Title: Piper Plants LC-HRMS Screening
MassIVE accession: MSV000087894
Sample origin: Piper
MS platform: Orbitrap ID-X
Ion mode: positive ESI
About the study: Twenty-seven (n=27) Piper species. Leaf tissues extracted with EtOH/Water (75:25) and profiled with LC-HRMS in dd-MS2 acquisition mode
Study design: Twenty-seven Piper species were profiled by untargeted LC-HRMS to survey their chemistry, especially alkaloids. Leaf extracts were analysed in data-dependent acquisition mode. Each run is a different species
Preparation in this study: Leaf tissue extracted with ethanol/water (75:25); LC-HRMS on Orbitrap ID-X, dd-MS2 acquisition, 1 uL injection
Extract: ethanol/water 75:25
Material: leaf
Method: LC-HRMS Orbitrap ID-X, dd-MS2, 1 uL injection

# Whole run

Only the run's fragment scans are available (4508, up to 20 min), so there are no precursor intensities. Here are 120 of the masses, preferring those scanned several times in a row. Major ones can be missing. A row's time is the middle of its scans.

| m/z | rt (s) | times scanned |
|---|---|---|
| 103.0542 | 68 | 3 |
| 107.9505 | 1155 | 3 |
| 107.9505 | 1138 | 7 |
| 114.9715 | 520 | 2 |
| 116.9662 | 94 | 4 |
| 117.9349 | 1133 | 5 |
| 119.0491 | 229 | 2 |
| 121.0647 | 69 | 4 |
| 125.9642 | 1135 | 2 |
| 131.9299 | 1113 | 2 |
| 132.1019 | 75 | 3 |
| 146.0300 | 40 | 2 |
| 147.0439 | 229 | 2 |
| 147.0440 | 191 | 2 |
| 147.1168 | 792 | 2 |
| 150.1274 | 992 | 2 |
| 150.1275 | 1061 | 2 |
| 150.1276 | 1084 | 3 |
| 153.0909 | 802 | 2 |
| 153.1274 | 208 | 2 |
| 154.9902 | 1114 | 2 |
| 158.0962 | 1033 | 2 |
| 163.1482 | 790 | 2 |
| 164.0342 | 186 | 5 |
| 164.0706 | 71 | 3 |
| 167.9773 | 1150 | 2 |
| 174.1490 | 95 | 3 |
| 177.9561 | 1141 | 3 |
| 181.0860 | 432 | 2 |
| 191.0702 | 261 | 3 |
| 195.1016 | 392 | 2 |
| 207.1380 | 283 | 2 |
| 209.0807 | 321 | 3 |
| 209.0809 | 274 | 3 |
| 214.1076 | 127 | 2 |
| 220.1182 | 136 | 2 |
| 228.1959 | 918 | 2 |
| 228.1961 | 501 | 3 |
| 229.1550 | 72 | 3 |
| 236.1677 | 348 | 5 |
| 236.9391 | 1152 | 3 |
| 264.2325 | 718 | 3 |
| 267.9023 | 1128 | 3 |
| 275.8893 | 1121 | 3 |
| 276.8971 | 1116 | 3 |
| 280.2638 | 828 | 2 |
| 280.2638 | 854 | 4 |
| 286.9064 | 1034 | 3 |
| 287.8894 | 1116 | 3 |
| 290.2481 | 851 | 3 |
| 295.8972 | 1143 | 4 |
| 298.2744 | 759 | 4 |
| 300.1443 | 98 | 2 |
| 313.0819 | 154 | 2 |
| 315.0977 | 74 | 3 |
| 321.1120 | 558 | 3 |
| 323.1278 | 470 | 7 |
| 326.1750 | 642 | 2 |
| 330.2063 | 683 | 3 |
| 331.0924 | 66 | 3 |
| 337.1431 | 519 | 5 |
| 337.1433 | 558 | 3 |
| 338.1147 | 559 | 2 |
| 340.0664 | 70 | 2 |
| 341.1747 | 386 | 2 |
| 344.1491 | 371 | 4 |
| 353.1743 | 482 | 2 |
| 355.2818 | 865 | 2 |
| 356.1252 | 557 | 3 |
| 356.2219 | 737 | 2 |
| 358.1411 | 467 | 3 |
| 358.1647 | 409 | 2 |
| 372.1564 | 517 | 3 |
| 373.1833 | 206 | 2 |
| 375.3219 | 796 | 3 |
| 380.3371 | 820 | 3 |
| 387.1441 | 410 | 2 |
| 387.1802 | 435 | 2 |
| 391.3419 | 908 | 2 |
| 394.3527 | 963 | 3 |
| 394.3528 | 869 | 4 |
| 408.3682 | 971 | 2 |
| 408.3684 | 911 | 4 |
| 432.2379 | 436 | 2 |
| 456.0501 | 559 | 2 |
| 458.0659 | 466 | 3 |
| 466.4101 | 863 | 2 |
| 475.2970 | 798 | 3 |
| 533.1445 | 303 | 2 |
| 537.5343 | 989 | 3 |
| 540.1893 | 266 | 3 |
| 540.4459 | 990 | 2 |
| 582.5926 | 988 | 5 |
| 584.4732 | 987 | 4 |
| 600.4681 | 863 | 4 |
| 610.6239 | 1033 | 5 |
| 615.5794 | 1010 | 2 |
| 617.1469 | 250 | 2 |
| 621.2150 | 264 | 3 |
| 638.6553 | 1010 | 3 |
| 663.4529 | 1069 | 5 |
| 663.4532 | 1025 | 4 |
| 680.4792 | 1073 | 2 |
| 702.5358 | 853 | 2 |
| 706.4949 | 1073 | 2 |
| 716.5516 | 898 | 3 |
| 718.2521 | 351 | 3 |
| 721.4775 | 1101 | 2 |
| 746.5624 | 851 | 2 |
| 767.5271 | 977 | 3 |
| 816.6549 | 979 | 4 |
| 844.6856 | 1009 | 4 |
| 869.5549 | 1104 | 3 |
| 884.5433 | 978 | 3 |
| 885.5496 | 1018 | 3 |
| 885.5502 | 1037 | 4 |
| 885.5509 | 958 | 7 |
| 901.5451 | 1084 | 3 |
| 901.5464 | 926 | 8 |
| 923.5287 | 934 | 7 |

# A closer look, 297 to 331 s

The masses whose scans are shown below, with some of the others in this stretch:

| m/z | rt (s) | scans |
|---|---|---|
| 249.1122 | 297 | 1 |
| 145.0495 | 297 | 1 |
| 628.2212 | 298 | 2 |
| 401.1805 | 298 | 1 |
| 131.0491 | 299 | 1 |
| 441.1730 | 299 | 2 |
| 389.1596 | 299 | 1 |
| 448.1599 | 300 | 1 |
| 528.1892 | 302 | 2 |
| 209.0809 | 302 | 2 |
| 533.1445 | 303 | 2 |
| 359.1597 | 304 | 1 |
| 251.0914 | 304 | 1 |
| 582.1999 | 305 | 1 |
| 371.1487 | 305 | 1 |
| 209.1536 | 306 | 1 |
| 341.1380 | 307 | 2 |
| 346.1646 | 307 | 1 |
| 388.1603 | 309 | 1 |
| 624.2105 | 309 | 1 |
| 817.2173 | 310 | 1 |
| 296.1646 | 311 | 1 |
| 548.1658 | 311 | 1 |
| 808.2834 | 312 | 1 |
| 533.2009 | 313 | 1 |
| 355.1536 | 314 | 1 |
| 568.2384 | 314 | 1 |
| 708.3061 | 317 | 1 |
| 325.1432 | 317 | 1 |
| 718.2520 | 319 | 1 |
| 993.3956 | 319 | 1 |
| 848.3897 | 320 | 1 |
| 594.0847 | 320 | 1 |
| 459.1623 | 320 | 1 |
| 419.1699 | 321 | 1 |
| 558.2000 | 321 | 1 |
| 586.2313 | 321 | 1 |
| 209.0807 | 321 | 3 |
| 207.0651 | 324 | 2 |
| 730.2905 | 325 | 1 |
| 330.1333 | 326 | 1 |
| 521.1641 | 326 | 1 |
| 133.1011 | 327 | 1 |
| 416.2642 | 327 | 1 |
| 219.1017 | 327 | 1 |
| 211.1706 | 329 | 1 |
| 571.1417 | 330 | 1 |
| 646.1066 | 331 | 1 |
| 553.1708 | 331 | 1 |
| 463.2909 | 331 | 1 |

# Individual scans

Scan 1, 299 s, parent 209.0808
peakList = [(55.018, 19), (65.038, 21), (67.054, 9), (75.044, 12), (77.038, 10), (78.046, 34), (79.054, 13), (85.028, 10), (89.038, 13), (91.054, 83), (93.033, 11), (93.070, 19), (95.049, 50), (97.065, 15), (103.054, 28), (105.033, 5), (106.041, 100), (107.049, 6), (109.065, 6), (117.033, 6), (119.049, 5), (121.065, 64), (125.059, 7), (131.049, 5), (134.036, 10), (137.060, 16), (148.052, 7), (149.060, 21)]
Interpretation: Ion formula C11H13O4+; adduct and structure open.
Assigned peaks: 55.018 C3H3O+ (C8H10O3 lost) | 65.038 C5H5+ (C6H8O4 lost) | 67.054 C5H7+ (C6H6O4 lost) | 75.044 C3H7O2+ (C8H6O2 lost) | 77.038 C6H5+ (C5H8O4 lost) | 78.046 C6H6+• | 79.054 C6H7+ (C5H6O4 lost) | 85.028 C4H5O2+ (C7H8O2 lost) | 89.038 C7H5+ (C4H8O4 lost) | 91.054 C7H7+ (C4H6O4 lost) | 93.033 C6H5O+ (C5H8O3 lost) | 93.070 C7H9+ (C4H4O4 lost) | 95.049 C6H7O+ (C5H6O3 lost) | 97.065 C6H9O+ (C5H4O3 lost) | 103.054 C8H7+ (C3H6O4 lost) | 105.033 C7H5O+ (C4H8O3 lost) | 106.041 C7H6O+• | 107.049 C7H7O+ (C4H6O3 lost) | 109.065 C7H9O+ (C4H4O3 lost) | 117.033 C8H5O+ (C3H8O3 lost) | 119.049 C8H7O+ (C3H6O3 lost) | 121.065 C8H9O+ (C3H4O3 lost) | 125.059 C7H9O2+ (C4H4O2 lost) | 131.049 C9H7O+ (C2H6O3 lost) | 137.060 C8H9O2+ (C3H4O2 lost) | 149.060 C9H9O2+ (C2H4O2 lost)

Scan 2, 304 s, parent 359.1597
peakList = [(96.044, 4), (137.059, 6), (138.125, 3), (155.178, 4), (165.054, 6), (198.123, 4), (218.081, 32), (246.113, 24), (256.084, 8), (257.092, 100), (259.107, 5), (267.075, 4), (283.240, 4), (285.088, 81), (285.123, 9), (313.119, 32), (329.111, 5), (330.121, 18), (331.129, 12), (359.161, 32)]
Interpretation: Likely formula C19H22N2O5 ([M+H]+, ion C19H23N2O5+).
Assigned peaks: 137.059 C8H9O2+ | 165.054 C9H9O3+ (C10H14N2O2 lost) | 218.081 C12H12NO3+ (C7H11NO2 lost) | 246.113 C14H16NO3+ (C5H7NO2 lost) | 257.092 C14H13N2O3+ (C5H10O2 lost) | 259.107 C14H15N2O3+ (C5H8O2 lost) | 285.088 C15H13N2O4+ (C4H10O lost) | 285.123 C16H17N2O3+ (C3H6O2 lost) | 313.119 C17H17N2O4+ (C2H6O lost) | 329.111 C17H17N2O5+ (C2H6 lost) | 330.121 C17H18N2O5+• | 331.129 C17H19N2O5+ (C2H4 lost) | 359.161 precursor
Structure candidates for C19H24N2O6 [M+H-H2O]+, most likely first: CCOC(=O)C1C(c2ccc(OC)cc2)c2c([nH][nH]c2=O)CC1(O)OCC, p=0.12 | something else, p=0.88

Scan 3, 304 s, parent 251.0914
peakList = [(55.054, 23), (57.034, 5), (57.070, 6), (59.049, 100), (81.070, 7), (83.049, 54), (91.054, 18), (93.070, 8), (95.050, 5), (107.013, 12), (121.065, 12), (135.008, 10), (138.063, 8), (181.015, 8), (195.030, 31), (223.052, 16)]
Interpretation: Tentative composition C13H15O5+.
Assigned peaks: 55.054 C4H7+ (C9H8O5 lost) | 57.034 C3H5O+ (C10H10O4 lost) | 57.070 C4H9+ (C9H6O5 lost) | 59.049 C3H7O+ (C10H8O4 lost) | 81.070 C6H9+ (C7H6O5 lost) | 83.049 C5H7O+ (C8H8O4 lost) | 91.054 C7H7+ (C6H8O5 lost) | 93.070 C7H9+ (C6H6O5 lost) | 95.050 C6H7O+ (C7H8O4 lost) | 121.065 C8H9O+ (C5H6O4 lost)

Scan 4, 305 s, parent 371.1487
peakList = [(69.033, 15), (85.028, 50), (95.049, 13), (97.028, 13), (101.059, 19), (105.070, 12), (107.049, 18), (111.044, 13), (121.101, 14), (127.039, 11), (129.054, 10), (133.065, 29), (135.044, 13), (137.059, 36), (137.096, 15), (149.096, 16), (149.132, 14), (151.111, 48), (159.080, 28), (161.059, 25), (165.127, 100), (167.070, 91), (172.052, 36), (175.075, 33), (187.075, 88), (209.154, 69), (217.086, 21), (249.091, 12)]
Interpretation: Tentative composition C21H23O6+.
Assigned peaks: 69.033 C4H5O+ | 85.028 C4H5O2+ | 95.049 C6H7O+ | 97.028 C5H5O2+ | 101.059 C5H9O2+ | 105.070 C8H9+ | 107.049 C7H7O+ | 111.044 C6H7O2+ | 121.101 C9H13+ | 127.039 C6H7O3+ | 129.054 C6H9O3+ | 133.065 C9H9O+ | 135.044 C8H7O2+ | 137.059 C8H9O2+ | 137.096 C9H13O+ | 149.096 C10H13O+ | 149.132 C11H17+ | 151.111 C10H15O+ | 159.080 C11H11O+ | 161.059 C10H9O2+ | 165.127 C11H17O+ | 167.070 C9H11O3+ | 172.052 C11H8O2+• | 175.075 C11H11O2+ (C10H12O4 lost) | 187.075 C12H11O2+ (C9H12O4 lost) | 217.086 C13H13O3+ (C8H10O3 lost) | 249.091 C17H13O2+ (C4H10O4 lost)

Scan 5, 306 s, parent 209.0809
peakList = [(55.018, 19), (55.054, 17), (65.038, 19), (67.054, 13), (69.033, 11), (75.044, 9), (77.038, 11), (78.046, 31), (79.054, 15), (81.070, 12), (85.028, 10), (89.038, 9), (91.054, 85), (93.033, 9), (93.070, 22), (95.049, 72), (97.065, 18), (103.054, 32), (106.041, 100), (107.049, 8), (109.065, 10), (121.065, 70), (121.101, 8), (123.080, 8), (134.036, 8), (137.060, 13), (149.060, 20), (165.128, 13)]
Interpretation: Ion formula C11H13O4+; adduct and structure open.
Assigned peaks: 55.018 C3H3O+ (C8H10O3 lost) | 55.054 C4H7+ (C7H6O4 lost) | 65.038 C5H5+ (C6H8O4 lost) | 67.054 C5H7+ (C6H6O4 lost) | 69.033 C4H5O+ (C7H8O3 lost) | 75.044 C3H7O2+ (C8H6O2 lost) | 77.038 C6H5+ (C5H8O4 lost) | 78.046 C6H6+• | 79.054 C6H7+ (C5H6O4 lost) | 81.070 C6H9+ (C5H4O4 lost) | 85.028 C4H5O2+ (C7H8O2 lost) | 89.038 C7H5+ (C4H8O4 lost) | 91.054 C7H7+ (C4H6O4 lost) | 93.033 C6H5O+ (C5H8O3 lost) | 93.070 C7H9+ (C4H4O4 lost) | 95.049 C6H7O+ (C5H6O3 lost) | 97.065 C6H9O+ (C5H4O3 lost) | 103.054 C8H7+ (C3H6O4 lost) | 106.041 C7H6O+• | 107.049 C7H7O+ (C4H6O3 lost) | 109.065 C7H9O+ (C4H4O3 lost) | 121.065 C8H9O+ (C3H4O3 lost) | 121.101 C9H13+ (C2O4 lost) | 123.080 C8H11O+ (C3H2O3 lost) | 137.060 C8H9O2+ (C3H4O2 lost) | 149.060 C9H9O2+ (C2H4O2 lost)

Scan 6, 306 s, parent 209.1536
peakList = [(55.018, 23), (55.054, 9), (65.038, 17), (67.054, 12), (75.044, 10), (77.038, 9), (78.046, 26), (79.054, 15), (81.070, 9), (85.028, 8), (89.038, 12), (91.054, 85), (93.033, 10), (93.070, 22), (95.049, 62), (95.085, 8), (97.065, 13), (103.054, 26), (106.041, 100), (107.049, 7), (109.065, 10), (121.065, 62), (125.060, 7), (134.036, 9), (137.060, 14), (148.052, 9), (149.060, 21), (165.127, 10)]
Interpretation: Ion formula C13H21O2+; adduct and structure open.
Assigned peaks: 55.018 C3H3O+ (C10H18O lost) | 55.054 C4H7+ (C9H14O2 lost) | 65.038 C5H5+ (C8H16O2 lost) | 67.054 C5H7+ (C8H14O2 lost) | 75.044 C3H7O2+ (C10H14 lost) | 77.038 C6H5+ (C7H16O2 lost) | 78.046 C6H6+• | 79.054 C6H7+ (C7H14O2 lost) | 81.070 C6H9+ (C7H12O2 lost) | 85.028 C4H5O2+ (C9H16 lost) | 89.038 C7H5+ | 91.054 C7H7+ (C6H14O2 lost) | 93.033 C6H5O+ (C7H16O lost) | 93.070 C7H9+ (C6H12O2 lost) | 95.049 C6H7O+ (C7H14O lost) | 95.085 C7H11+ (C6H10O2 lost) | 97.065 C6H9O+ (C7H12O lost) | 103.054 C8H7+ | 106.041 C7H6O+• | 107.049 C7H7O+ (C6H14O lost) | 109.065 C7H9O+ (C6H12O lost) | 121.065 C8H9O+ (C5H12O lost) | 125.060 C7H9O2+ (C6H12 lost) | 137.060 C8H9O2+ (C5H12 lost) | 165.127 C11H17O+ (C2H4O lost)
Structure candidates for C13H20O2 [M+H]+, most likely first: CC(=O)C=CC12OC1(C)CCCC2(C)C, p=0.07 | hydroxy-beta-ionone, CC(=O)C=CC1=C(C)CC(O)CC1(C)C, p=0.06 | something else, p=0.87

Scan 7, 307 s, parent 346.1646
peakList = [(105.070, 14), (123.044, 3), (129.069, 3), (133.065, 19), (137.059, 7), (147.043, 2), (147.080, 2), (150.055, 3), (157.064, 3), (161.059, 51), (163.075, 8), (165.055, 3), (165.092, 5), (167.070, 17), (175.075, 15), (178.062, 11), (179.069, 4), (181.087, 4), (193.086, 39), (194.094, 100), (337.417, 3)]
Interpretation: Ion formula C19H24NO5+; adduct and structure open.
Assigned peaks: 105.070 C8H9+ | 133.065 C9H9O+ | 137.059 C8H9O2+ | 161.059 C10H9O2+ (C9H15NO3 lost) | 163.075 C10H11O2+ (C9H13NO3 lost) | 167.070 C9H11O3+ (C10H13NO2 lost) | 175.075 C11H11O2+ (C8H13NO3 lost) | 178.062 C10H10O3+• | 179.069 C10H11O3+ (C9H13NO2 lost) | 193.086 C11H13O3+ (C8H11NO2 lost) | 194.094 C11H14O3+•

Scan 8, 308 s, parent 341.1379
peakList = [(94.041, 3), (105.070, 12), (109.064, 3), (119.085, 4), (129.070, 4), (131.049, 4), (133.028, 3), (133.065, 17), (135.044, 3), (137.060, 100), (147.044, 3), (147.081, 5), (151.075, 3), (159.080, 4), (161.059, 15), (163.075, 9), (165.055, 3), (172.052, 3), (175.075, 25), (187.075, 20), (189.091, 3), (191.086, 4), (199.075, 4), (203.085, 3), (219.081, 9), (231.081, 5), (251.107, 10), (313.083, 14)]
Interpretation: Ion formula C20H21O5+; adduct and structure open.
Assigned peaks: 105.070 C8H9+ | 119.085 C9H11+ | 129.070 C10H9+ | 133.065 C9H9O+ | 137.060 C8H9O2+ | 147.081 C10H11O+ (C10H10O4 lost) | 161.059 C10H9O2+ (C10H12O3 lost) | 163.075 C10H11O2+ (C10H10O3 lost) | 175.075 C11H11O2+ (C9H10O3 lost) | 187.075 C12H11O2+ (C8H10O3 lost) | 191.086 C15H11+ (C5H10O5 lost) | 199.075 C13H11O2+ (C7H10O3 lost) | 219.081 C16H11O+ (C4H10O4 lost) | 231.081 C17H11O+ | 251.107 C17H15O2+ (C3H6O3 lost)

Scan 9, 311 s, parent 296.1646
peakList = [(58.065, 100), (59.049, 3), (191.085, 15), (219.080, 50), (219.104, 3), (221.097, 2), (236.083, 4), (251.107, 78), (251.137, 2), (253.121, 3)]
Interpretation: Likely formula C19H22NO2 ([M]+, ion C19H22NO2+). Class: Aporphines.
Assigned peaks: 58.065 C3H8N+ | 191.085 C15H11+ (C4H11NO2 lost) | 219.080 C16H11O+ | 251.107 C17H15O2+ (C2H7N lost)
Structure candidates for C19H22NO2 [M]+, most likely first: COc1ccc2c(c1O)-c1cccc3c1C(C2)[N+](C)(C)CC3, p=0.14 | COc1cc2c3c(c1O)-c1ccccc1CC3[N+](C)(C)CC2 (in silico), p=0.12 | Annonamine, COc1c(O)cc2c3c1-c1ccccc1CC3[N+](C)(C)CC2, p=0.08 | something else, p=0.66

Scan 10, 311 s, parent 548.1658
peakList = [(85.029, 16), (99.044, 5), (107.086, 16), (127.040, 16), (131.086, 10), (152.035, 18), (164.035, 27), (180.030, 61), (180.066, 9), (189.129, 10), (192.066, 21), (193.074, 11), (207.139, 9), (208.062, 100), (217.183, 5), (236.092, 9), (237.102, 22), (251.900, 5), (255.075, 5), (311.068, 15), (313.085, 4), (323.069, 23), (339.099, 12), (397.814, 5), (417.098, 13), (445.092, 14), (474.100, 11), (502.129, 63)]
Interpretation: By mass alone: 131.086 C10H11+, 85.029 C4H5O2+.

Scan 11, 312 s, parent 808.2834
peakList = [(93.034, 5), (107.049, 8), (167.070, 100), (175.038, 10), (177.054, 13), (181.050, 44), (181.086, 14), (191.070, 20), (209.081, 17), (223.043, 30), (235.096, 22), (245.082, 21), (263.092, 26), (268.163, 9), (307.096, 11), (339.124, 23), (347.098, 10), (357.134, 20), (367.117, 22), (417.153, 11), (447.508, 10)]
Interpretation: By mass alone: 107.049 C7H7O+, 93.034 C6H5O+.

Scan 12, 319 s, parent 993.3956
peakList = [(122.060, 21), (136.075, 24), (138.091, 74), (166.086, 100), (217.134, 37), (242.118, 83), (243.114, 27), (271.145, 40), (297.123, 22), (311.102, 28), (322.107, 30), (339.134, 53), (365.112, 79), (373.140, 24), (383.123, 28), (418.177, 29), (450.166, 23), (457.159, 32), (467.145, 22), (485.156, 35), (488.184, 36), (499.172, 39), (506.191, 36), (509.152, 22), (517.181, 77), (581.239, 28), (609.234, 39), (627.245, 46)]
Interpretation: By mass alone: 166.086 C9H12NO2+, 138.091 C8H12NO+, 136.075 C8H10NO+, 122.060 C7H8NO+. Often a marker: 136.075 (tyrosine immonium); isomers are possible.

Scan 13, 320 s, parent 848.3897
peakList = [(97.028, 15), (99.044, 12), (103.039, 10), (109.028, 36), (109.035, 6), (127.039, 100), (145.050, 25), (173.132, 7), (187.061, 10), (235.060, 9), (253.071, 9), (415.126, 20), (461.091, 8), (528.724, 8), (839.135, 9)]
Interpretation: Tentative composition C39H62NO19+.
Assigned peaks: 97.028 C5H5O2+ | 99.044 C5H7O2+ | 103.039 C4H7O3+ | 109.028 C6H5O2+ | 127.039 C6H7O3+ | 145.050 C6H9O4+ | 173.132 C13H17+ | 187.061 C8H11O5+ | 235.060 C12H11O5+ | 253.071 C12H13O6+ | 415.126 C21H21NO8+• | 461.091 C18H21O14+

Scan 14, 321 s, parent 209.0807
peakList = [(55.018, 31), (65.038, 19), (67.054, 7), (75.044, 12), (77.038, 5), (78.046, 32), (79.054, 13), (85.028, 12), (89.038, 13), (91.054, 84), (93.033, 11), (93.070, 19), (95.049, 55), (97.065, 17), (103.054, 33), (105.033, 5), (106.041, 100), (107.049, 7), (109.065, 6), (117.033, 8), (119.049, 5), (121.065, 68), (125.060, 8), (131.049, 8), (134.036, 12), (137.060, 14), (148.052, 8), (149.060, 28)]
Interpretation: Ion formula C11H13O4+; adduct and structure open.
Assigned peaks: 55.018 C3H3O+ (C8H10O3 lost) | 65.038 C5H5+ (C6H8O4 lost) | 67.054 C5H7+ (C6H6O4 lost) | 75.044 C3H7O2+ (C8H6O2 lost) | 77.038 C6H5+ (C5H8O4 lost) | 78.046 C6H6+• | 79.054 C6H7+ (C5H6O4 lost) | 85.028 C4H5O2+ (C7H8O2 lost) | 89.038 C7H5+ (C4H8O4 lost) | 91.054 C7H7+ (C4H6O4 lost) | 93.033 C6H5O+ (C5H8O3 lost) | 93.070 C7H9+ (C4H4O4 lost) | 95.049 C6H7O+ (C5H6O3 lost) | 97.065 C6H9O+ (C5H4O3 lost) | 103.054 C8H7+ (C3H6O4 lost) | 105.033 C7H5O+ (C4H8O3 lost) | 106.041 C7H6O+• | 107.049 C7H7O+ (C4H6O3 lost) | 109.065 C7H9O+ (C4H4O3 lost) | 117.033 C8H5O+ (C3H8O3 lost) | 119.049 C8H7O+ (C3H6O3 lost) | 121.065 C8H9O+ (C3H4O3 lost) | 125.060 C7H9O2+ (C4H4O2 lost) | 131.049 C9H7O+ (C2H6O3 lost) | 134.036 C8H6O2+• | 137.060 C8H9O2+ (C3H4O2 lost) | 149.060 C9H9O2+ (C2H4O2 lost)

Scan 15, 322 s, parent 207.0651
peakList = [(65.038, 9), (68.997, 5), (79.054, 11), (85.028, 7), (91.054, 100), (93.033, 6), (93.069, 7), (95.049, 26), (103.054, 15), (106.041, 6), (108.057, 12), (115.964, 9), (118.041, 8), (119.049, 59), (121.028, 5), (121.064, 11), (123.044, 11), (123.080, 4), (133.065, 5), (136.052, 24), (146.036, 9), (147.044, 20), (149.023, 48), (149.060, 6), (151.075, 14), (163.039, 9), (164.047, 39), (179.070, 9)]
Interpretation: Ion formula C11H11O4+; adduct and structure open.
Assigned peaks: 65.038 C5H5+ (C6H6O4 lost) | 68.997 C3HO2+ (C8H10O2 lost) | 79.054 C6H7+ (C5H4O4 lost) | 85.028 C4H5O2+ (C7H6O2 lost) | 91.054 C7H7+ (C4H4O4 lost) | 93.033 C6H5O+ (C5H6O3 lost) | 93.069 C7H9+ (C4H2O4 lost) | 95.049 C6H7O+ (C5H4O3 lost) | 103.054 C8H7+ (C3H4O4 lost) | 108.057 C7H8O+• | 119.049 C8H7O+ (C3H4O3 lost) | 121.028 C7H5O2+ (C4H6O2 lost) | 121.064 C8H9O+ (C3H2O3 lost) | 123.044 C7H7O2+ (C4H4O2 lost) | 123.080 C8H11O+ (C3O3 lost) | 133.065 C9H9O+ (C2H2O3 lost) | 136.052 C8H8O2+• | 147.044 C9H7O2+ (C2H4O2 lost) | 149.023 C8H5O3+ (C3H6O lost) | 149.060 C9H9O2+ (C2H2O2 lost) | 151.075 C9H11O2+ (C2O2 lost) | 163.039 C9H7O3+ (C2H4O lost) | 164.047 C9H8O3+• | 179.070 C10H11O3+ (CO lost)

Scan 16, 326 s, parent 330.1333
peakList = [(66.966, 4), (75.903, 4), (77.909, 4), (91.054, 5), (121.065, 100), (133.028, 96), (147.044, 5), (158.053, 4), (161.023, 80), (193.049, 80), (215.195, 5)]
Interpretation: Ion formula C18H20NO5+; adduct and structure open.
Assigned peaks: 91.054 C7H7+ | 121.065 C8H9O+ | 133.028 C8H5O2+ (C10H15NO3 lost) | 147.044 C9H7O2+ (C9H13NO3 lost) | 161.023 C9H5O3+ (C9H15NO2 lost) | 193.049 C10H9O4+ (C8H11NO lost)

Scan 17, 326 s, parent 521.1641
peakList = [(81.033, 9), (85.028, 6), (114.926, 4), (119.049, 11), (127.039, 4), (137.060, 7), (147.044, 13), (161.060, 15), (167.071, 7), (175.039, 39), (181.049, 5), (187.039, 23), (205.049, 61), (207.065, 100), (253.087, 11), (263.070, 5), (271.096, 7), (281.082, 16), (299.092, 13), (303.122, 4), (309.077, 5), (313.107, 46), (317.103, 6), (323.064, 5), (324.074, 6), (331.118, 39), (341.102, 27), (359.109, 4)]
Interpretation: Tentative composition C25H29O12+.
Assigned peaks: 81.033 C5H5O+ | 85.028 C4H5O2+ | 119.049 C8H7O+ | 127.039 C6H7O3+ | 137.060 C8H9O2+ | 147.044 C9H7O2+ | 161.060 C10H9O2+ | 167.071 C9H11O3+ | 175.039 C10H7O3+ | 181.049 C9H9O4+ | 187.039 C11H7O3+ | 205.049 C11H9O4+ | 207.065 C11H11O4+ | 263.070 C17H11O3+ | 271.096 C16H15O4+ | 313.107 C18H17O5+ | 317.103 C17H17O6+ | 331.118 C18H19O6+ (C7H10O6 lost) | 341.102 C19H17O6+ (C6H12O6 lost)

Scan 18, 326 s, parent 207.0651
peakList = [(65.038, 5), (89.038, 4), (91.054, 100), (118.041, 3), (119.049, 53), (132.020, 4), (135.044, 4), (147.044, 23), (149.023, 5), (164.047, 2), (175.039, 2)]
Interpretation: Ion formula C11H11O4+; adduct and structure open.
Assigned peaks: 65.038 C5H5+ (C6H6O4 lost) | 91.054 C7H7+ (C4H4O4 lost) | 119.049 C8H7O+ (C3H4O3 lost) | 147.044 C9H7O2+ (C2H4O2 lost) | 149.023 C8H5O3+ (C3H6O lost)

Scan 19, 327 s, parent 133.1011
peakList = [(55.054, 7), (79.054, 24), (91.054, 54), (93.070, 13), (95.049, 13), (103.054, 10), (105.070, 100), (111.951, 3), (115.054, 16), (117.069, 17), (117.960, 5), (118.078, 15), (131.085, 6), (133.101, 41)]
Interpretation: Ion formula C10H13+; adduct and structure open. May be an in-source fragment.
Assigned peaks: 55.054 C4H7+ (C6H6 lost) | 79.054 C6H7+ (C4H6 lost) | 91.054 C7H7+ (C3H6 lost) | 93.070 C7H9+ (C3H4 lost) | 103.054 C8H7+ (C2H6 lost) | 105.070 C8H9+ (C2H4 lost) | 117.069 C9H9+ (CH4 lost) | 118.078 C9H10+• | 133.101 precursor

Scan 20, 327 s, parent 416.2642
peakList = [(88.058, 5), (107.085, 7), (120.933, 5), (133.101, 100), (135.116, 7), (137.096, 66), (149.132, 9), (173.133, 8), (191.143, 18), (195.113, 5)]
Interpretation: Likely formula C21H34O7 ([M+NH4]+, ion C21H38NO7+).
Assigned peaks: 107.085 C8H11+ | 133.101 C10H13+ | 135.116 C10H15+ | 137.096 C9H13O+ | 149.132 C11H17+ | 173.133 C13H17+ | 191.143 C13H19O+

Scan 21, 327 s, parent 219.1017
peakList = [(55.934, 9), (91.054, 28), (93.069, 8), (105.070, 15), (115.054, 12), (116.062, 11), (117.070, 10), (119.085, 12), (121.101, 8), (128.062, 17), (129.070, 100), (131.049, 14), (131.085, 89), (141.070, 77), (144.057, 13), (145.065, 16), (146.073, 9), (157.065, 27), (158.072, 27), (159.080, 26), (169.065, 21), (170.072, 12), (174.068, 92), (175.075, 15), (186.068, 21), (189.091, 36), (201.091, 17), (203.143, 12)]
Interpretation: Ion formula C13H15O3+; adduct and structure open.
Assigned peaks: 91.054 C7H7+ (C6H8O3 lost) | 93.069 C7H9+ (C6H6O3 lost) | 105.070 C8H9+ (C5H6O3 lost) | 115.054 C9H7+ (C4H8O3 lost) | 116.062 C9H8+• | 117.070 C9H9+ (C4H6O3 lost) | 119.085 C9H11+ (C4H4O3 lost) | 121.101 C9H13+ (C4H2O3 lost) | 128.062 C10H8+• | 129.070 C10H9+ (C3H6O3 lost) | 131.049 C9H7O+ (C4H8O2 lost) | 131.085 C10H11+ (C3H4O3 lost) | 141.070 C11H9+ (C2H6O3 lost) | 144.057 C10H8O+• | 145.065 C10H9O+ (C3H6O2 lost) | 157.065 C11H9O+ (C2H6O2 lost) | 158.072 C11H10O+• | 159.080 C11H11O+ (C2H4O2 lost) | 169.065 C12H9O+ | 170.072 C12H10O+• | 174.068 C11H10O2+• | 175.075 C11H11O2+ (C2H4O lost) | 186.068 C12H10O2+• | 189.091 C12H13O2+ (CH2O lost) | 201.091 C13H13O2+ (H2O lost)

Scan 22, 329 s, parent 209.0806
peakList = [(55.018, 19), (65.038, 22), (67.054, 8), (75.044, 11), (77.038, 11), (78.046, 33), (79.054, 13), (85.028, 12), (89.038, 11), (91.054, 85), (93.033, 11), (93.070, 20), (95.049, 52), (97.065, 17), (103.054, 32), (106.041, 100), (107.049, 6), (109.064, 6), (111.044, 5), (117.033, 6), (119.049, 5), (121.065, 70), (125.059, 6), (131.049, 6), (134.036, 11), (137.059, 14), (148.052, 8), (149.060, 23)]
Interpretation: Ion formula C11H13O4+; adduct and structure open.
Assigned peaks: 55.018 C3H3O+ (C8H10O3 lost) | 65.038 C5H5+ (C6H8O4 lost) | 67.054 C5H7+ (C6H6O4 lost) | 75.044 C3H7O2+ (C8H6O2 lost) | 77.038 C6H5+ (C5H8O4 lost) | 78.046 C6H6+• | 79.054 C6H7+ (C5H6O4 lost) | 85.028 C4H5O2+ (C7H8O2 lost) | 89.038 C7H5+ (C4H8O4 lost) | 91.054 C7H7+ (C4H6O4 lost) | 93.033 C6H5O+ (C5H8O3 lost) | 93.070 C7H9+ (C4H4O4 lost) | 95.049 C6H7O+ (C5H6O3 lost) | 97.065 C6H9O+ (C5H4O3 lost) | 103.054 C8H7+ (C3H6O4 lost) | 106.041 C7H6O+• | 107.049 C7H7O+ (C4H6O3 lost) | 109.064 C7H9O+ (C4H4O3 lost) | 111.044 C6H7O2+ (C5H6O2 lost) | 117.033 C8H5O+ (C3H8O3 lost) | 119.049 C8H7O+ (C3H6O3 lost) | 121.065 C8H9O+ (C3H4O3 lost) | 125.059 C7H9O2+ (C4H4O2 lost) | 131.049 C9H7O+ (C2H6O3 lost) | 134.036 C8H6O2+• | 137.059 C8H9O2+ (C3H4O2 lost) | 149.060 C9H9O2+ (C2H4O2 lost)

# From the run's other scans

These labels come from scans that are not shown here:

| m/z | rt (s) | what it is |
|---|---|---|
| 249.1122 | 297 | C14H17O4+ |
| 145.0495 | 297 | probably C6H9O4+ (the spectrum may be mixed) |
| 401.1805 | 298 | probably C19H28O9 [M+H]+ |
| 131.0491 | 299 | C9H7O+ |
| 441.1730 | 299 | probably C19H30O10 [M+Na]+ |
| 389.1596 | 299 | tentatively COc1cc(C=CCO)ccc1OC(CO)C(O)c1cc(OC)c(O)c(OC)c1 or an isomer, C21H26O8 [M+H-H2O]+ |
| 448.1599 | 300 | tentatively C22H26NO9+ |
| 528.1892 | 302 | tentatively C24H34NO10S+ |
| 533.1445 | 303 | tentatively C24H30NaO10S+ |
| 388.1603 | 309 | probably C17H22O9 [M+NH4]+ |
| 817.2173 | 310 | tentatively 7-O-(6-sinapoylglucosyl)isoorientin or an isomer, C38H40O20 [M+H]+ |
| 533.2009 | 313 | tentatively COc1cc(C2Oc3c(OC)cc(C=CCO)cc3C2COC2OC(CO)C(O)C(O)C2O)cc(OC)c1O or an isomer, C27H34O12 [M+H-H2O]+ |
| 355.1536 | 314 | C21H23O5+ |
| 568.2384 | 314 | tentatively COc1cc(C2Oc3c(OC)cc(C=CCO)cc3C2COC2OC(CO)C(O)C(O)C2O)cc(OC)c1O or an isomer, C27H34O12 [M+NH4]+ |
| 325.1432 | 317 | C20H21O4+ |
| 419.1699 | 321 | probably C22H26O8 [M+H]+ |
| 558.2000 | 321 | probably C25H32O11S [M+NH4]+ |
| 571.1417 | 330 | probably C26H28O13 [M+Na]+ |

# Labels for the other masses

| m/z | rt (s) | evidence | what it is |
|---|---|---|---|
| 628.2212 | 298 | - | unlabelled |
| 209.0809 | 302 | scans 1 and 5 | C11H13O4+ |
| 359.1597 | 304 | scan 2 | probably C19H22N2O5 [M+H]+ |
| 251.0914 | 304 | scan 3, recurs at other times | tentatively C13H15O5+ (perhaps background, or a peak's tail) |
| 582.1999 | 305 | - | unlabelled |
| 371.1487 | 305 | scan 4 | tentatively C21H23O6+ |
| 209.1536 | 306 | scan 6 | C13H21O2+ |
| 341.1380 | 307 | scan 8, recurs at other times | C20H21O5+ (perhaps background, or a peak's tail) |
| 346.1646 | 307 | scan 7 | C19H24NO5+ |
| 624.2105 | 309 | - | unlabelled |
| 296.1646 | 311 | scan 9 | probably C19H22NO2 [M]+ |
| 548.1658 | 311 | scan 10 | unlabelled |
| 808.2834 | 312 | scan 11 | unlabelled |
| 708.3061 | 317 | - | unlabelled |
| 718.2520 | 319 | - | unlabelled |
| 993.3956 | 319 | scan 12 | unlabelled |
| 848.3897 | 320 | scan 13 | tentatively C39H62NO19+ |
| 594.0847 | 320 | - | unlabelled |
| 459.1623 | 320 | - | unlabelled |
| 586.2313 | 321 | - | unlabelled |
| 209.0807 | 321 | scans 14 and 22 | C11H13O4+ |
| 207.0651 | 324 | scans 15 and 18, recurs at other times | C11H11O4+ (perhaps background, or a peak's tail) |
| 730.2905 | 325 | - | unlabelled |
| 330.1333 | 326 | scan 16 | C18H20NO5+ |
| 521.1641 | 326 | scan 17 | tentatively C25H29O12+ |
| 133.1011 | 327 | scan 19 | C10H13+ |
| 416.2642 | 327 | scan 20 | probably C21H34O7 [M+NH4]+ |
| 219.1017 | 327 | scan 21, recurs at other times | C13H15O3+ (perhaps background, or a peak's tail) |
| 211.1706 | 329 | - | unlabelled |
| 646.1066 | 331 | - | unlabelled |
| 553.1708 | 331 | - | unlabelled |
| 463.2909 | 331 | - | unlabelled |